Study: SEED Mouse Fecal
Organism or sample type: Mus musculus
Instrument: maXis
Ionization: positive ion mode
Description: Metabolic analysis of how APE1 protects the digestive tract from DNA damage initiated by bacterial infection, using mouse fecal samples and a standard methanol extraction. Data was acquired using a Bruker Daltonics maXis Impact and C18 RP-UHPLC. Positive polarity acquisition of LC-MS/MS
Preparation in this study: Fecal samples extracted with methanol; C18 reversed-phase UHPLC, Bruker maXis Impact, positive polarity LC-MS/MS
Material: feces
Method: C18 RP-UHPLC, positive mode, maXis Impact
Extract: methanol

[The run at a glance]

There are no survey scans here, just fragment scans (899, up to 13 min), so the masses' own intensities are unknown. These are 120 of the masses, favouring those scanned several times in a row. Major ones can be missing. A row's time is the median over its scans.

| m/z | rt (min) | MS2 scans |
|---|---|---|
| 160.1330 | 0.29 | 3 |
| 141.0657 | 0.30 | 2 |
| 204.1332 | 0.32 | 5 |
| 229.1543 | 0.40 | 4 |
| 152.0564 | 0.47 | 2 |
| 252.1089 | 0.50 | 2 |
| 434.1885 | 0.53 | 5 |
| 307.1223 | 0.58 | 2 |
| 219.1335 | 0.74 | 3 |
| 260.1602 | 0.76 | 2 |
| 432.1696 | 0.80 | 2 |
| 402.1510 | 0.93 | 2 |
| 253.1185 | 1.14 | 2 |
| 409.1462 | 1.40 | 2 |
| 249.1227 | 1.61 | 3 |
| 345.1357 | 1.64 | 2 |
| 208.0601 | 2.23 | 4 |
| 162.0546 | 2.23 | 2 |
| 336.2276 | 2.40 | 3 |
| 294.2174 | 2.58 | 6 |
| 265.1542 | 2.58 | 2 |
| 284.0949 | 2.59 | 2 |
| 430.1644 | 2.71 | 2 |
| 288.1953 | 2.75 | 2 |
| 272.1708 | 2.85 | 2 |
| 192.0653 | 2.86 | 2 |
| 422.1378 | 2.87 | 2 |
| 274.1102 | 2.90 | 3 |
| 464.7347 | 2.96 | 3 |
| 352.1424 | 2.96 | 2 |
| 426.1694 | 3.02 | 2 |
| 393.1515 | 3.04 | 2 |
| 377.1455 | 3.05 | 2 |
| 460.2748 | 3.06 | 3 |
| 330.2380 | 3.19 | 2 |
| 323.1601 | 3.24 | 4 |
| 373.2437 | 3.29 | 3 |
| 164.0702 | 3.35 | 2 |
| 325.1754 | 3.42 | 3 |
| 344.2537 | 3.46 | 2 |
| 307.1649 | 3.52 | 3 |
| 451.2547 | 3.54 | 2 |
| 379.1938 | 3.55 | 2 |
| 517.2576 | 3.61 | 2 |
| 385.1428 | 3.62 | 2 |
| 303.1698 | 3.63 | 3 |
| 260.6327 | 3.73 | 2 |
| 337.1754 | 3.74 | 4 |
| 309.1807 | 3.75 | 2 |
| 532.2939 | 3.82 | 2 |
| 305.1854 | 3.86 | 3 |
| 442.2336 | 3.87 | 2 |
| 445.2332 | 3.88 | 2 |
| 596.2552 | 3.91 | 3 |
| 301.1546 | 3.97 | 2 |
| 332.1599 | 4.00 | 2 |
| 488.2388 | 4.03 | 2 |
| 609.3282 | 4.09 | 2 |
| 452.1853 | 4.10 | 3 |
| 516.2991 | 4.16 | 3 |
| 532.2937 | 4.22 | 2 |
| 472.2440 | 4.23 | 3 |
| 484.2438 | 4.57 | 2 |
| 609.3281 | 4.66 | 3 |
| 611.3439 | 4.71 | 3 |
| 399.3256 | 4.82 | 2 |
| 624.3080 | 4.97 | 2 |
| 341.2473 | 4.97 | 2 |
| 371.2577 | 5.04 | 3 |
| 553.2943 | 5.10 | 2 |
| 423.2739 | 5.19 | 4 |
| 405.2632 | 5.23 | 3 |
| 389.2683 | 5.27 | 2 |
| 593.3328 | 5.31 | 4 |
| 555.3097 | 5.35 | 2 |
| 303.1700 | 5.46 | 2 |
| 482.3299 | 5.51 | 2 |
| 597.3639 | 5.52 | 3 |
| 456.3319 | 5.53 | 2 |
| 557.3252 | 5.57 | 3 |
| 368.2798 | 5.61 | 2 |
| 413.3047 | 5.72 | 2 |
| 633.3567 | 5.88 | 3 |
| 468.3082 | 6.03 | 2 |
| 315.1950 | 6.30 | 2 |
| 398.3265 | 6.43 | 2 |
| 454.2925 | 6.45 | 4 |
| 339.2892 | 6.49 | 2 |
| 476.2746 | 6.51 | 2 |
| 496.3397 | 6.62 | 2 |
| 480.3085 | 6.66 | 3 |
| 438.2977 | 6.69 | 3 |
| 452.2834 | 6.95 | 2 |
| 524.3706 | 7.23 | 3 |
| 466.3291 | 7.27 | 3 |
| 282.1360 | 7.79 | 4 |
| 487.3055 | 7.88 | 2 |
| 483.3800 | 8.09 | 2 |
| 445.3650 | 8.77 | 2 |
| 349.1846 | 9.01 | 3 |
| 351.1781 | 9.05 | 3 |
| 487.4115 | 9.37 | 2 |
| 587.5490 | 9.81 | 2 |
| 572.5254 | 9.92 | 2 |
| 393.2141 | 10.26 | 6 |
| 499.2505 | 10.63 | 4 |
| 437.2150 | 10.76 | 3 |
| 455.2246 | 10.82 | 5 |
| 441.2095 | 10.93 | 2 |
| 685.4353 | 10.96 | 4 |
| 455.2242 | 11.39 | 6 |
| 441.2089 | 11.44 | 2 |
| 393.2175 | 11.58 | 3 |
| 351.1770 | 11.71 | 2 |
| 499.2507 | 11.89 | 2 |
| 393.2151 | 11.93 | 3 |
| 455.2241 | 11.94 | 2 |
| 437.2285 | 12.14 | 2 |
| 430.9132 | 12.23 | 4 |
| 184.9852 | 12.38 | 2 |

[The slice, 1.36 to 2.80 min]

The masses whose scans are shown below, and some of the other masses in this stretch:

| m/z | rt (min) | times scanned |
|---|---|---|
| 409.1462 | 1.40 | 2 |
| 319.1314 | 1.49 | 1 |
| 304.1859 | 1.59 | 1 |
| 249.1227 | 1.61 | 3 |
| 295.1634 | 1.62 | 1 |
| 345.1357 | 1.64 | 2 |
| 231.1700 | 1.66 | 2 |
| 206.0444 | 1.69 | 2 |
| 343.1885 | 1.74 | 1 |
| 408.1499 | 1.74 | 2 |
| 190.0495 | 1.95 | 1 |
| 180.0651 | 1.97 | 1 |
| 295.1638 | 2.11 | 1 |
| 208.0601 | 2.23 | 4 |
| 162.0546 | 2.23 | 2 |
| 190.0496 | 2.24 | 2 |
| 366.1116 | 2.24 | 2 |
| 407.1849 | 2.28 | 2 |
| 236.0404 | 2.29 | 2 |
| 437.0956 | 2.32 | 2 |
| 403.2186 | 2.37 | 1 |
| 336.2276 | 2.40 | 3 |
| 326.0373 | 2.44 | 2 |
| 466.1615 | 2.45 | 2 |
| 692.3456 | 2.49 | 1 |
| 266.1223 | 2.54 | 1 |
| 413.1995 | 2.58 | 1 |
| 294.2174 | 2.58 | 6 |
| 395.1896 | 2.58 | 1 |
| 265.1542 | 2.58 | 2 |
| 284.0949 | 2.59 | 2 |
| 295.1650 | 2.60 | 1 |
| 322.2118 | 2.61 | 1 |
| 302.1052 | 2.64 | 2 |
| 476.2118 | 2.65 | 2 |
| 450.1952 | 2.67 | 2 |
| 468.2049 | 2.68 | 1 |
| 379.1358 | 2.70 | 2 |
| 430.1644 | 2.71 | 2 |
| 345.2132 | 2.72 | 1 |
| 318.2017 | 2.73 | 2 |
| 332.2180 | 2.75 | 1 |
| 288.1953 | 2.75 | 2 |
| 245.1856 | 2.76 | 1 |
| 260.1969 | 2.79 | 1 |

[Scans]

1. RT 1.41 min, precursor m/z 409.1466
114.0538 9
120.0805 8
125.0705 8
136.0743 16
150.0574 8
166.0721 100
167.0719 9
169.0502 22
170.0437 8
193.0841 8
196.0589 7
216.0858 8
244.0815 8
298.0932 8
Small ions: 169.0502 C9H5N4+, 166.0721 C6H8N5O+, 125.0705 C6H9N2O+, 120.0805 C8H10N+. Formula candidates: C16H21N6O7+ 0.11.

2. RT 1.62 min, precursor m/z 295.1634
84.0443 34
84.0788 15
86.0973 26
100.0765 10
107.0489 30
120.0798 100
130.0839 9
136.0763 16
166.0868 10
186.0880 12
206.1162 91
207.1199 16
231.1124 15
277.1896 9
Small ions: 107.0489 C7H7O+, 84.0443 C4H6NO+. Commonly read as 84.0443 (glutamate or glutamine fragment), though other structures fit.

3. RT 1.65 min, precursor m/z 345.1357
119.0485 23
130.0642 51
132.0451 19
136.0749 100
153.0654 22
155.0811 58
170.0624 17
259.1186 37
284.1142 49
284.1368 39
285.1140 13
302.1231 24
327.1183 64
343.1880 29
Neutral losses: C2H4O2 to 285.1140. Small ions: 155.0811 C7H11N2O2+, 153.0654 C7H9N2O2+.

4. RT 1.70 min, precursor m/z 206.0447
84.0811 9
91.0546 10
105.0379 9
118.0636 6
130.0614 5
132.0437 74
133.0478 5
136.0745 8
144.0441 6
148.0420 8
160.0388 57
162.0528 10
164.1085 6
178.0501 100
[M+H]+ of C10H7NO4, probably xanthurenic acid, O=C(O)c1cc(O)c2cccc(O)c2n1. (p = 0.73). Likely class: Quinolines and derivatives.
Peak assignments: m/z 91.0546 C7H7+ | m/z 132.0437 C8H6NO+ loss of C2H2O3 | m/z 144.0441 C9H6NO+ loss of CH2O3 | m/z 160.0388 C9H6NO2+ loss of CH2O2 | m/z 178.0501 C9H8NO3+ loss of CO
Chance of each structure for C10H7NO4 [M+H]+: xanthurenic acid, O=C(O)c1cc(O)c2cccc(O)c2n1 0.73 | not listed 0.27

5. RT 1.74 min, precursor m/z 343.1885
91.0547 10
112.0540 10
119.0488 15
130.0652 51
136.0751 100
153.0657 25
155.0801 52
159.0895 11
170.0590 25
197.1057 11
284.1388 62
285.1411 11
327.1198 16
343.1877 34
Small ions: 153.0657 C7H9N2O2+, 136.0751 C8H10NO+, 130.0652 C9H8N+. Commonly read as 136.0751 (tyrosine immonium), 130.0652 (indole methylene), though other structures fit.

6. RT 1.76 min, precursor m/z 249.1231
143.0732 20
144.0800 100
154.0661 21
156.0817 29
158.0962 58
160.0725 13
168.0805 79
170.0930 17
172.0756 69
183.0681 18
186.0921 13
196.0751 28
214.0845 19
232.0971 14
C13H17N2O3+; most likely C13H16N2O3 as [M+H]+. No structure assigned. (p = 0.81).
Peak assignments: m/z 143.0732 C10H9N+• | m/z 144.0800 C10H10N+ | m/z 158.0962 C11H12N+ loss of C2H5NO3 | m/z 168.0805 C12H10N+ | m/z 172.0756 C11H10NO+ loss of C2H7NO2 | m/z 183.0681 C12H9NO+• | m/z 196.0751 C13H10NO+ loss of 2 H2O + NH3 | m/z 232.0971 C13H14NO3+ loss of NH3
Chance of each structure for C13H16N2O3 [M+H]+: 2-amino-3-[2-(2-hydroxyethyl)-1H-indol-3-yl]propanoic acid, NC(Cc1c(CCO)[nH]c2ccccc12)C(=O)O 0.26 | NC(CC12COCC1Nc1ccccc12)C(=O)O 0.06 | NC(CC12CCOC1Nc1ccccc12)C(=O)O 0.04 | NC(CC12OCCC1Nc1ccccc12)C(=O)O 0.04 | not listed 0.60

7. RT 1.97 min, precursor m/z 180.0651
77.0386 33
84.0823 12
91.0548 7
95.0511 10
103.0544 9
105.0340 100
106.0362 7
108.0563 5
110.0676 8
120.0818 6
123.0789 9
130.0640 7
Composition C9H10NO3+; not identified further. (p = 0.97). Likely class: Benzene and substituted derivatives. A better scan would help confirm this.
Peak assignments: m/z 77.0386 C6H5+ | m/z 91.0548 C7H7+ loss of C2H3NO3 | m/z 103.0544 C8H7+ loss of CH3NO3 | m/z 105.0340 C7H5O+ loss of C2H5NO2

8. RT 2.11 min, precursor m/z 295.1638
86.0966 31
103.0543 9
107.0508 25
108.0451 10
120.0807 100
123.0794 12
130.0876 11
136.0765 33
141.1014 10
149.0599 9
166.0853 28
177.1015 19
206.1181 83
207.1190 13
C15H23N2O4+; most likely C15H22N2O4 as [M+H]+. No structure assigned. (p = 0.81).
Peak assignments: m/z 86.0966 C5H12N+ | m/z 103.0543 C8H7+ | m/z 108.0451 C6H6NO+ | m/z 120.0807 C8H10N+ | m/z 123.0794 C8H11O+ | m/z 141.1014 C7H13N2O+ | m/z 149.0599 C9H9O2+ | m/z 166.0853 C9H12NO2+ | m/z 177.1015 C10H13N2O+
Chance of each structure for C15H22N2O4 [M+H]+: 2-(6-aminohexanoylamino)-3-(4-hydroxyphenyl)propanoic acid, NCCCCCC(=O)NC(Cc1ccc(O)cc1)C(=O)O 0.05 | H-Leu-Tyr-OH, CC(C)CC(N)C(=O)NC(Cc1ccc(O)cc1)C(=O)O 0.05 | not listed 0.90

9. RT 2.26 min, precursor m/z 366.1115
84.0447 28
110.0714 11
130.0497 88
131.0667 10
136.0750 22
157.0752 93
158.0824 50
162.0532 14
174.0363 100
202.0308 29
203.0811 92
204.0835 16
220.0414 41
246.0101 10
Tentative composition C16H20N3O5S+. (p = 0.66).
Peak assignments: m/z 84.0447 C4H6NO+ | m/z 110.0714 C5H8N3+ | m/z 130.0497 C5H8NO3+ | m/z 136.0750 C8H10NO+ | m/z 157.0752 C10H9N2+ | m/z 174.0363 C10H8NS+ | m/z 202.0308 C11H8NOS+ | m/z 203.0811 C11H11N2O2+ | m/z 220.0414 C11H10NO2S+
Chance of each structure for C16H19N3O5S [M+H]+: CC(=O)NC(CSC(c1c[nH]c2ccccc12)C(N)C(=O)O)C(=O)O (in silico) 0.17 | not listed 0.83

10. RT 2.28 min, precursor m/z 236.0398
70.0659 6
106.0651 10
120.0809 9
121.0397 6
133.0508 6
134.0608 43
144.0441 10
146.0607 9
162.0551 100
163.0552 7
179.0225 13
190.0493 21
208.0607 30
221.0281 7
Small ions: 133.0508 C6H5N4+.

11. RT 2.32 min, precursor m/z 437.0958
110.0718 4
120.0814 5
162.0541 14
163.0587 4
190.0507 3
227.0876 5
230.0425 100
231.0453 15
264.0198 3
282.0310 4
Tentative composition C20H18N2NaO8+. (p = 0.87).
Peak assignments: m/z 120.0814 C8H10N+ | m/z 162.0541 C9H8NO2+ | m/z 230.0425 C10H9NNaO4+

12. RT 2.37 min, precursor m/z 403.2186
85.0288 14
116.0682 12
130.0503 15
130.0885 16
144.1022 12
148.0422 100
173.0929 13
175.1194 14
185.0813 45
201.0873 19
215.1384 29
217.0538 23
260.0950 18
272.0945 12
Composition C17H31N4O7+; not identified further. A better scan would help confirm this.

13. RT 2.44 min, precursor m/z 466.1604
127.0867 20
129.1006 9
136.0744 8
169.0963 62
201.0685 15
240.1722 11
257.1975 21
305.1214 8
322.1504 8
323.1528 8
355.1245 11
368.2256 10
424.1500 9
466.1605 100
Neutral losses: C2H2O to 424.1500. Small ions: 127.0867 C6H11N2O+.

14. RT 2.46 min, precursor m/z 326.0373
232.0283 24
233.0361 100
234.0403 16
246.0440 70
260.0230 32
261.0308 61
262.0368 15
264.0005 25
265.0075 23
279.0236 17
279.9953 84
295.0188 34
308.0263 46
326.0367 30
[M+H]+ of C11H11N5O3S2, probably Urothion, CSc1c(C(O)CO)sc2nc3nc(N)[nH]c(=O)c3nc12. (p = 0.79).
Peak assignments: m/z 232.0283 C9H6N5OS+ loss of C2H6O2S | m/z 233.0361 C9H7N5OS+• | m/z 246.0440 C10H8N5OS+ loss of CH4O2S | m/z 260.0230 C10H6N5O2S+ | m/z 261.0308 C10H7N5O2S+• | m/z 264.0005 C9H6N5OS2+ from *c1sc2nc3nc(N)[nH]c(=O)c3nc2c1SC | m/z 265.0075 C9H7N5OS2+• | m/z 279.0236 C10H9N5OS2+• | m/z 279.9953 C9H6N5O2S2+ loss of C2H6O | m/z 295.0188 C10H9N5O2S2+• | m/z 308.0263 C11H10N5O2S2+ loss of H2O | m/z 326.0367 precursor
Chance of each structure for C11H11N5O3S2 [M+H]+: Urothion, CSc1c(C(O)CO)sc2nc3nc(N)[nH]c(=O)c3nc12 0.79 | not listed 0.21

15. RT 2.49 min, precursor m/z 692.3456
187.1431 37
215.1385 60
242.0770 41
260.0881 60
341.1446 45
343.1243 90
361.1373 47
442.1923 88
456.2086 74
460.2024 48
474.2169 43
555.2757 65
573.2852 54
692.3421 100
Not annotated.

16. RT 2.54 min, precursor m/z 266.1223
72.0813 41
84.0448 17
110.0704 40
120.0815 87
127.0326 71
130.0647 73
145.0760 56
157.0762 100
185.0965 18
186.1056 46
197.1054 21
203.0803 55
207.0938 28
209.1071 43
Small ions: 130.0647 C9H8N+, 84.0448 C4H6NO+. Commonly read as 130.0647 (indole methylene), 84.0448 (glutamate or glutamine fragment), though other structures fit.

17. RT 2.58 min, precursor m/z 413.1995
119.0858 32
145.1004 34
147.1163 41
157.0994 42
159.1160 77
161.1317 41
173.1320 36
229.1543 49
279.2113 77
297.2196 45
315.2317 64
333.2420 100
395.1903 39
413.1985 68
Neutral losses: SO3 to 333.2420. Small ions: 173.1320 C13H17+, 161.1317 C12H17+, 159.1160 C12H15+, 147.1163 C11H15+, 145.1004 C11H13+, 119.0858 C9H11+.

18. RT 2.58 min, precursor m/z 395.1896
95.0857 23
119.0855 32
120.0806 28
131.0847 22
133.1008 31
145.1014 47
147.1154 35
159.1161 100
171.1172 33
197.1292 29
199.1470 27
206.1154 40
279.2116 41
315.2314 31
Neutral losses: SO3 to 315.2314. Small ions: 159.1161 C12H15+, 145.1014 C11H13+, 133.1008 C10H13+, 131.0847 C10H11+, 120.0806 C8H10N+, 119.0855 C9H11+, 95.0857 C7H11+. Commonly read as 120.0806 (phenylalanine immonium), though other structures fit.

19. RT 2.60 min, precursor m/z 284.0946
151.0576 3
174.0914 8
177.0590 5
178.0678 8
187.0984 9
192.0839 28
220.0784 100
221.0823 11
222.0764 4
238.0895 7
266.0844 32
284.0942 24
C13H18NO4S+; most likely C13H17NO4S as [M+H]+. No structure assigned. (p = 0.91).
Peak assignments: m/z 174.0914 C11H12NO+ | m/z 178.0678 C10H12NS+ | m/z 192.0839 C11H14NS+ loss of C2H4O4 | m/z 220.0784 C12H14NOS+ loss of CH2O2 + H2O | m/z 238.0895 C12H16NO2S+ loss of CH2O2 | m/z 266.0844 C13H16NO3S+ loss of H2O | m/z 284.0942 precursor

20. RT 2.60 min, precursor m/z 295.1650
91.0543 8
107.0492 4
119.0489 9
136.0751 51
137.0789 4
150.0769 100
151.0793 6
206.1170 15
Composition C15H23N2O4+; not identified further.

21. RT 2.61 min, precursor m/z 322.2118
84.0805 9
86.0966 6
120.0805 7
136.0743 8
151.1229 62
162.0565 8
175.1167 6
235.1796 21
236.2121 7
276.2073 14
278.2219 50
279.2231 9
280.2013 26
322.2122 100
Tentative composition C17H28N3O3+. A better scan would help confirm this. (p = 0.87).
Peak assignments: m/z 84.0805 C5H10N+ | m/z 86.0966 C5H12N+ | m/z 120.0805 C8H10N+ | m/z 151.1229 C9H15N2+ | m/z 235.1796 C14H23N2O+ loss of C3H5NO2 | m/z 236.2121 C14H26N3+ loss of C3H2O3 | m/z 276.2073 C16H26N3O+ loss of CH2O2 | m/z 278.2219 C16H28N3O+ loss of CO2 | m/z 280.2013 C15H26N3O2+ loss of C2H2O | m/z 322.2122 precursor

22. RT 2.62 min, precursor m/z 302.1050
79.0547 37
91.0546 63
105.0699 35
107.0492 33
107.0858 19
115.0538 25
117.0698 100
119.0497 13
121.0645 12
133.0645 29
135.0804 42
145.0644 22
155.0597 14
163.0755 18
Tentative composition C13H20NO5S+. (p = 0.54).
Peak assignments: m/z 79.0547 C6H7+ | m/z 91.0546 C7H7+ | m/z 105.0699 C8H9+ | m/z 107.0492 C7H7O+ | m/z 107.0858 C8H11+ | m/z 115.0538 C9H7+ | m/z 117.0698 C9H9+ | m/z 119.0497 C8H7O+ | m/z 121.0645 C8H9O+ | m/z 133.0645 C9H9O+ | m/z 135.0804 C9H11O+ | m/z 145.0644 C10H9O+ | m/z 163.0755 C10H11O2+

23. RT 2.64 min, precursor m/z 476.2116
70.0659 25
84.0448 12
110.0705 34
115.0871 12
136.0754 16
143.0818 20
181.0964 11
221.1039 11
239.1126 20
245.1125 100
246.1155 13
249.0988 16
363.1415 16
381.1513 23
Tentative composition C20H31N5NaO7+. This spectrum alone may not be enough to confirm it. (p = 0.78).
Peak assignments: m/z 70.0659 C4H8N+ | m/z 84.0448 C4H6NO+ | m/z 110.0705 C5H8N3+ | m/z 115.0871 C5H11N2O+ | m/z 136.0754 C8H10NO+ | m/z 181.0964 C9H13N2O2+ | m/z 221.1039 C13H14N2Na+ | m/z 245.1125 C10H17N2O5+ | m/z 249.0988 C14H14N2NaO+

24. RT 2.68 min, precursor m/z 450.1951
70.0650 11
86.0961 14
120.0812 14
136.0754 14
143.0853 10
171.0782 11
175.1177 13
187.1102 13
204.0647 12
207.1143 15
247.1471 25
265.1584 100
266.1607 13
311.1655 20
Tentative composition C23H32NO6S+. Another ion of the same compound would help confirm this. (p = 0.63).
Peak assignments: m/z 70.0650 C4H8N+ | m/z 86.0961 C5H12N+ | m/z 120.0812 C8H10N+ | m/z 136.0754 C8H10NO+ | m/z 143.0853 C11H11+ | m/z 204.0647 C11H10NO3+ | m/z 247.1471 C19H19+ | m/z 265.1584 C19H21O+

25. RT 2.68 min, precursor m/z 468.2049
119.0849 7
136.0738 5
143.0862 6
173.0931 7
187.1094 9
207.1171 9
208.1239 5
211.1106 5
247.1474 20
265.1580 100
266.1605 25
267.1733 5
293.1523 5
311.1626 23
Tentative composition C23H34NO7S+. (p = 0.88).
Peak assignments: m/z 119.0849 C9H11+ | m/z 143.0862 C11H11+ | m/z 207.1171 C16H15+ | m/z 211.1106 C15H15O+ | m/z 247.1474 C19H19+ | m/z 265.1580 C19H21O+ | m/z 267.1733 C19H23O+ | m/z 293.1523 C20H21O2+ | m/z 311.1626 C20H23O3+

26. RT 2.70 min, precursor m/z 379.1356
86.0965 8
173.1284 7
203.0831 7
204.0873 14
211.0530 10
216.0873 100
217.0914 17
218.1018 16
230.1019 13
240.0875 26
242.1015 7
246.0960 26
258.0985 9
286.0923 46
C15H19N6O6+; most likely C15H18N6O6 as [M+H]+. No structure assigned. (p = 0.87).
Peak assignments: m/z 86.0965 C5H12N+ | m/z 204.0873 C9H10N5O+ | m/z 216.0873 C10H10N5O+ | m/z 218.1018 C9H16NO5+ | m/z 230.1019 C10H16NO5+ | m/z 240.0875 C12H10N5O+ | m/z 242.1015 C11H16NO5+ | m/z 246.0960 C10H16NO6+ | m/z 258.0985 C12H12N5O2+ | m/z 286.0923 C13H12N5O3+ loss of C2H7NO3
Chance of each structure for C15H18N6O6 [M+H]+: COC(=O)NC(C(=O)O)C(O)Cc1c(C)nc2n(C)c3nc[nH]c3c(=O)n12 (in silico) 0.22 | not listed 0.78

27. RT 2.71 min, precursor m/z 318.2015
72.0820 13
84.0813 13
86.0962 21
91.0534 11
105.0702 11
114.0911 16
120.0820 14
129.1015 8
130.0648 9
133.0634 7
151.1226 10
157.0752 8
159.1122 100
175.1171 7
C14H28N3O5+; most likely C14H27N3O5 as [M+H]+. No structure assigned. (p = 0.92). Likely class: Carboxylic acids and derivatives. A better scan would help confirm this.
Peak assignments: m/z 84.0813 C5H10N+ | m/z 86.0962 C5H12N+ | m/z 91.0534 C7H7+ | m/z 105.0702 C8H9+ | m/z 114.0911 C6H12NO+ | m/z 129.1015 C6H13N2O+ | m/z 130.0648 C9H8N+ | m/z 151.1226 C9H15N2+ | m/z 157.0752 C10H9N2+ | m/z 159.1122 C7H15N2O2+
Chance of each structure for C14H27N3O5 [M+H]+: Ser-Val-Leu, CC(C)CC(NC(=O)C(NC(=O)C(N)CO)C(C)C)C(=O)O 0.07 | Ser-Val-Ile, CCC(C)C(NC(=O)C(NC(=O)C(N)CO)C(C)C)C(=O)O 0.05 | not listed 0.88

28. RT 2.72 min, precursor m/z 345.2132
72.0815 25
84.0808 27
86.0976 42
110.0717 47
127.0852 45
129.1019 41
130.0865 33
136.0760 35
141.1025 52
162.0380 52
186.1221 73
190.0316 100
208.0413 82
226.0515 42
Composition C15H29N4O5+; not identified further. A better scan would help confirm this.

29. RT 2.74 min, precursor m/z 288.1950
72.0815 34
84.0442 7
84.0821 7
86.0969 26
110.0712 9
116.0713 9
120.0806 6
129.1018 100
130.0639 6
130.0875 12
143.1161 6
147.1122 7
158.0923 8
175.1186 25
Small ions: 120.0806 C8H10N+, 110.0712 C5H8N3+, 84.0442 C4H6NO+.

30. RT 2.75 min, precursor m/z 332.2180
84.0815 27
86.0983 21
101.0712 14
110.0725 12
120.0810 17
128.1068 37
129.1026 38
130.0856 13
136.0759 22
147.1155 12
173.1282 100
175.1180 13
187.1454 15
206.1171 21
C15H30N3O5+; most likely C15H29N3O5 as [M+H]+. No structure assigned. (p = 0.92).
Peak assignments: m/z 84.0815 C5H10N+ | m/z 101.0712 C4H9N2O+ | m/z 120.0810 C8H10N+ | m/z 128.1068 C7H14NO+ | m/z 129.1026 C6H13N2O+ | m/z 130.0856 C6H12NO2+ | m/z 136.0759 C8H10NO+ | m/z 147.1155 C11H15+ | m/z 173.1282 C8H17N2O2+ | m/z 206.1171 C12H16NO2+
Chance of each structure for C15H29N3O5 [M+H]+: Thr-Val-Ile, CCC(C)C(NC(=O)C(NC(=O)C(N)C(C)O)C(C)C)C(=O)O 0.19 | Thr-Val-Leu, CC(C)CC(NC(=O)C(NC(=O)C(N)C(C)O)C(C)C)C(=O)O 0.17 | not listed 0.64

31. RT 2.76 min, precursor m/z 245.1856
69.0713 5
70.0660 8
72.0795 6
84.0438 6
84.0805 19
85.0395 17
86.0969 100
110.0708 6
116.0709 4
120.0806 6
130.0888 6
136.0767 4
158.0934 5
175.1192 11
C12H25N2O3+; most likely C12H24N2O3 as [M+H]+. No structure assigned. (p = 0.87). Likely class: Carboxylic acids and derivatives.
Peak assignments: m/z 84.0438 C4H6NO+ | m/z 84.0805 C5H10N+ | m/z 85.0395 C3H5N2O+ | m/z 86.0969 C5H12N+ | m/z 116.0709 C5H10NO2+ | m/z 120.0806 C8H10N+

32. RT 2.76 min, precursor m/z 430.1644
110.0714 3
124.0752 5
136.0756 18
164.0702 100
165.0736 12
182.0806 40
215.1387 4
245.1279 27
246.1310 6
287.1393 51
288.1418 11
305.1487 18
Small ions: 136.0756 C8H10NO+, 124.0752 C7H10NO+. Commonly read as 136.0756 (tyrosine immonium), though other structures fit. Formula candidates: C18H28N3O7S+ 0.22.

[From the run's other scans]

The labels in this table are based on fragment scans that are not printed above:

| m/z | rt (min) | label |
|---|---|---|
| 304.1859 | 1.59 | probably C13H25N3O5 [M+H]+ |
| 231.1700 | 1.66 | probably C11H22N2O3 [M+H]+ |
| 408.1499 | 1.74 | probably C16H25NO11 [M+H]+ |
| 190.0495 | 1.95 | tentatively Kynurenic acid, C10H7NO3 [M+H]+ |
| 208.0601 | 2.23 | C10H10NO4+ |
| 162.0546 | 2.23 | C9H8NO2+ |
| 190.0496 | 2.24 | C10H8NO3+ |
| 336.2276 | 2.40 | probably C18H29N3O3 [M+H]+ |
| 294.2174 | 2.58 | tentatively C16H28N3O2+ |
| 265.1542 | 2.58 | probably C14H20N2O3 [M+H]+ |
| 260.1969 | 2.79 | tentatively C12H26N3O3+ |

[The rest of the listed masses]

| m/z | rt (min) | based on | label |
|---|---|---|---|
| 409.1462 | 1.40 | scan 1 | unknown |
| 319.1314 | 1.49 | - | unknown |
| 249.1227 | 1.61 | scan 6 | probably C13H16N2O3 [M+H]+ |
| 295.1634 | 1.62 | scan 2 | unknown |
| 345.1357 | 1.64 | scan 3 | unknown |
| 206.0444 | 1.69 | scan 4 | likely xanthurenic acid, C10H7NO4 [M+H]+ |
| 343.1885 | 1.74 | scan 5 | unknown |
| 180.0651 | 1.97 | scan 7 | probably C9H10NO3+ |
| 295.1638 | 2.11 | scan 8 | probably C15H22N2O4 [M+H]+ |
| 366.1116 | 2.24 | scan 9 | tentatively C16H20N3O5S+ |
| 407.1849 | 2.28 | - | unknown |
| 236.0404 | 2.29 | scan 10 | unknown |
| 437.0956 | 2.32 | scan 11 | tentatively C20H18N2NaO8+ |
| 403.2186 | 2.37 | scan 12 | probably C17H31N4O7+ |
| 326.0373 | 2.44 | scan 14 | likely Urothion, C11H11N5O3S2 [M+H]+ |
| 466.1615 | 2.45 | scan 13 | unknown |
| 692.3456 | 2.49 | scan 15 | unknown |
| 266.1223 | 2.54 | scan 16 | unknown |
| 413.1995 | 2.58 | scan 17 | unknown |
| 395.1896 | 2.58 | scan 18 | unknown |
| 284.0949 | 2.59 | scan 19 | probably C13H17NO4S [M+H]+ |
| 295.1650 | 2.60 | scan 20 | probably C15H23N2O4+ |
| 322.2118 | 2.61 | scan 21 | tentatively C17H28N3O3+ |
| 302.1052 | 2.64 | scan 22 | tentatively C13H20NO5S+ |
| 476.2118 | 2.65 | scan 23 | tentatively C20H31N5NaO7+ |
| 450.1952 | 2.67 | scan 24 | tentatively C23H32NO6S+ |
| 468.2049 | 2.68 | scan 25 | tentatively C23H34NO7S+ |
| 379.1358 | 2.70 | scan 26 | probably C15H18N6O6 [M+H]+ |
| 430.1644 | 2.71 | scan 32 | unknown |
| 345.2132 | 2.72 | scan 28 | probably C15H29N4O5+ |
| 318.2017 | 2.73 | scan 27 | probably C14H27N3O5 [M+H]+ |
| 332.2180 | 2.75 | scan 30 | probably C15H29N3O5 [M+H]+ |
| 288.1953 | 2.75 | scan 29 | unknown |
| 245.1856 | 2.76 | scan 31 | probably C12H24N2O3 [M+H]+ |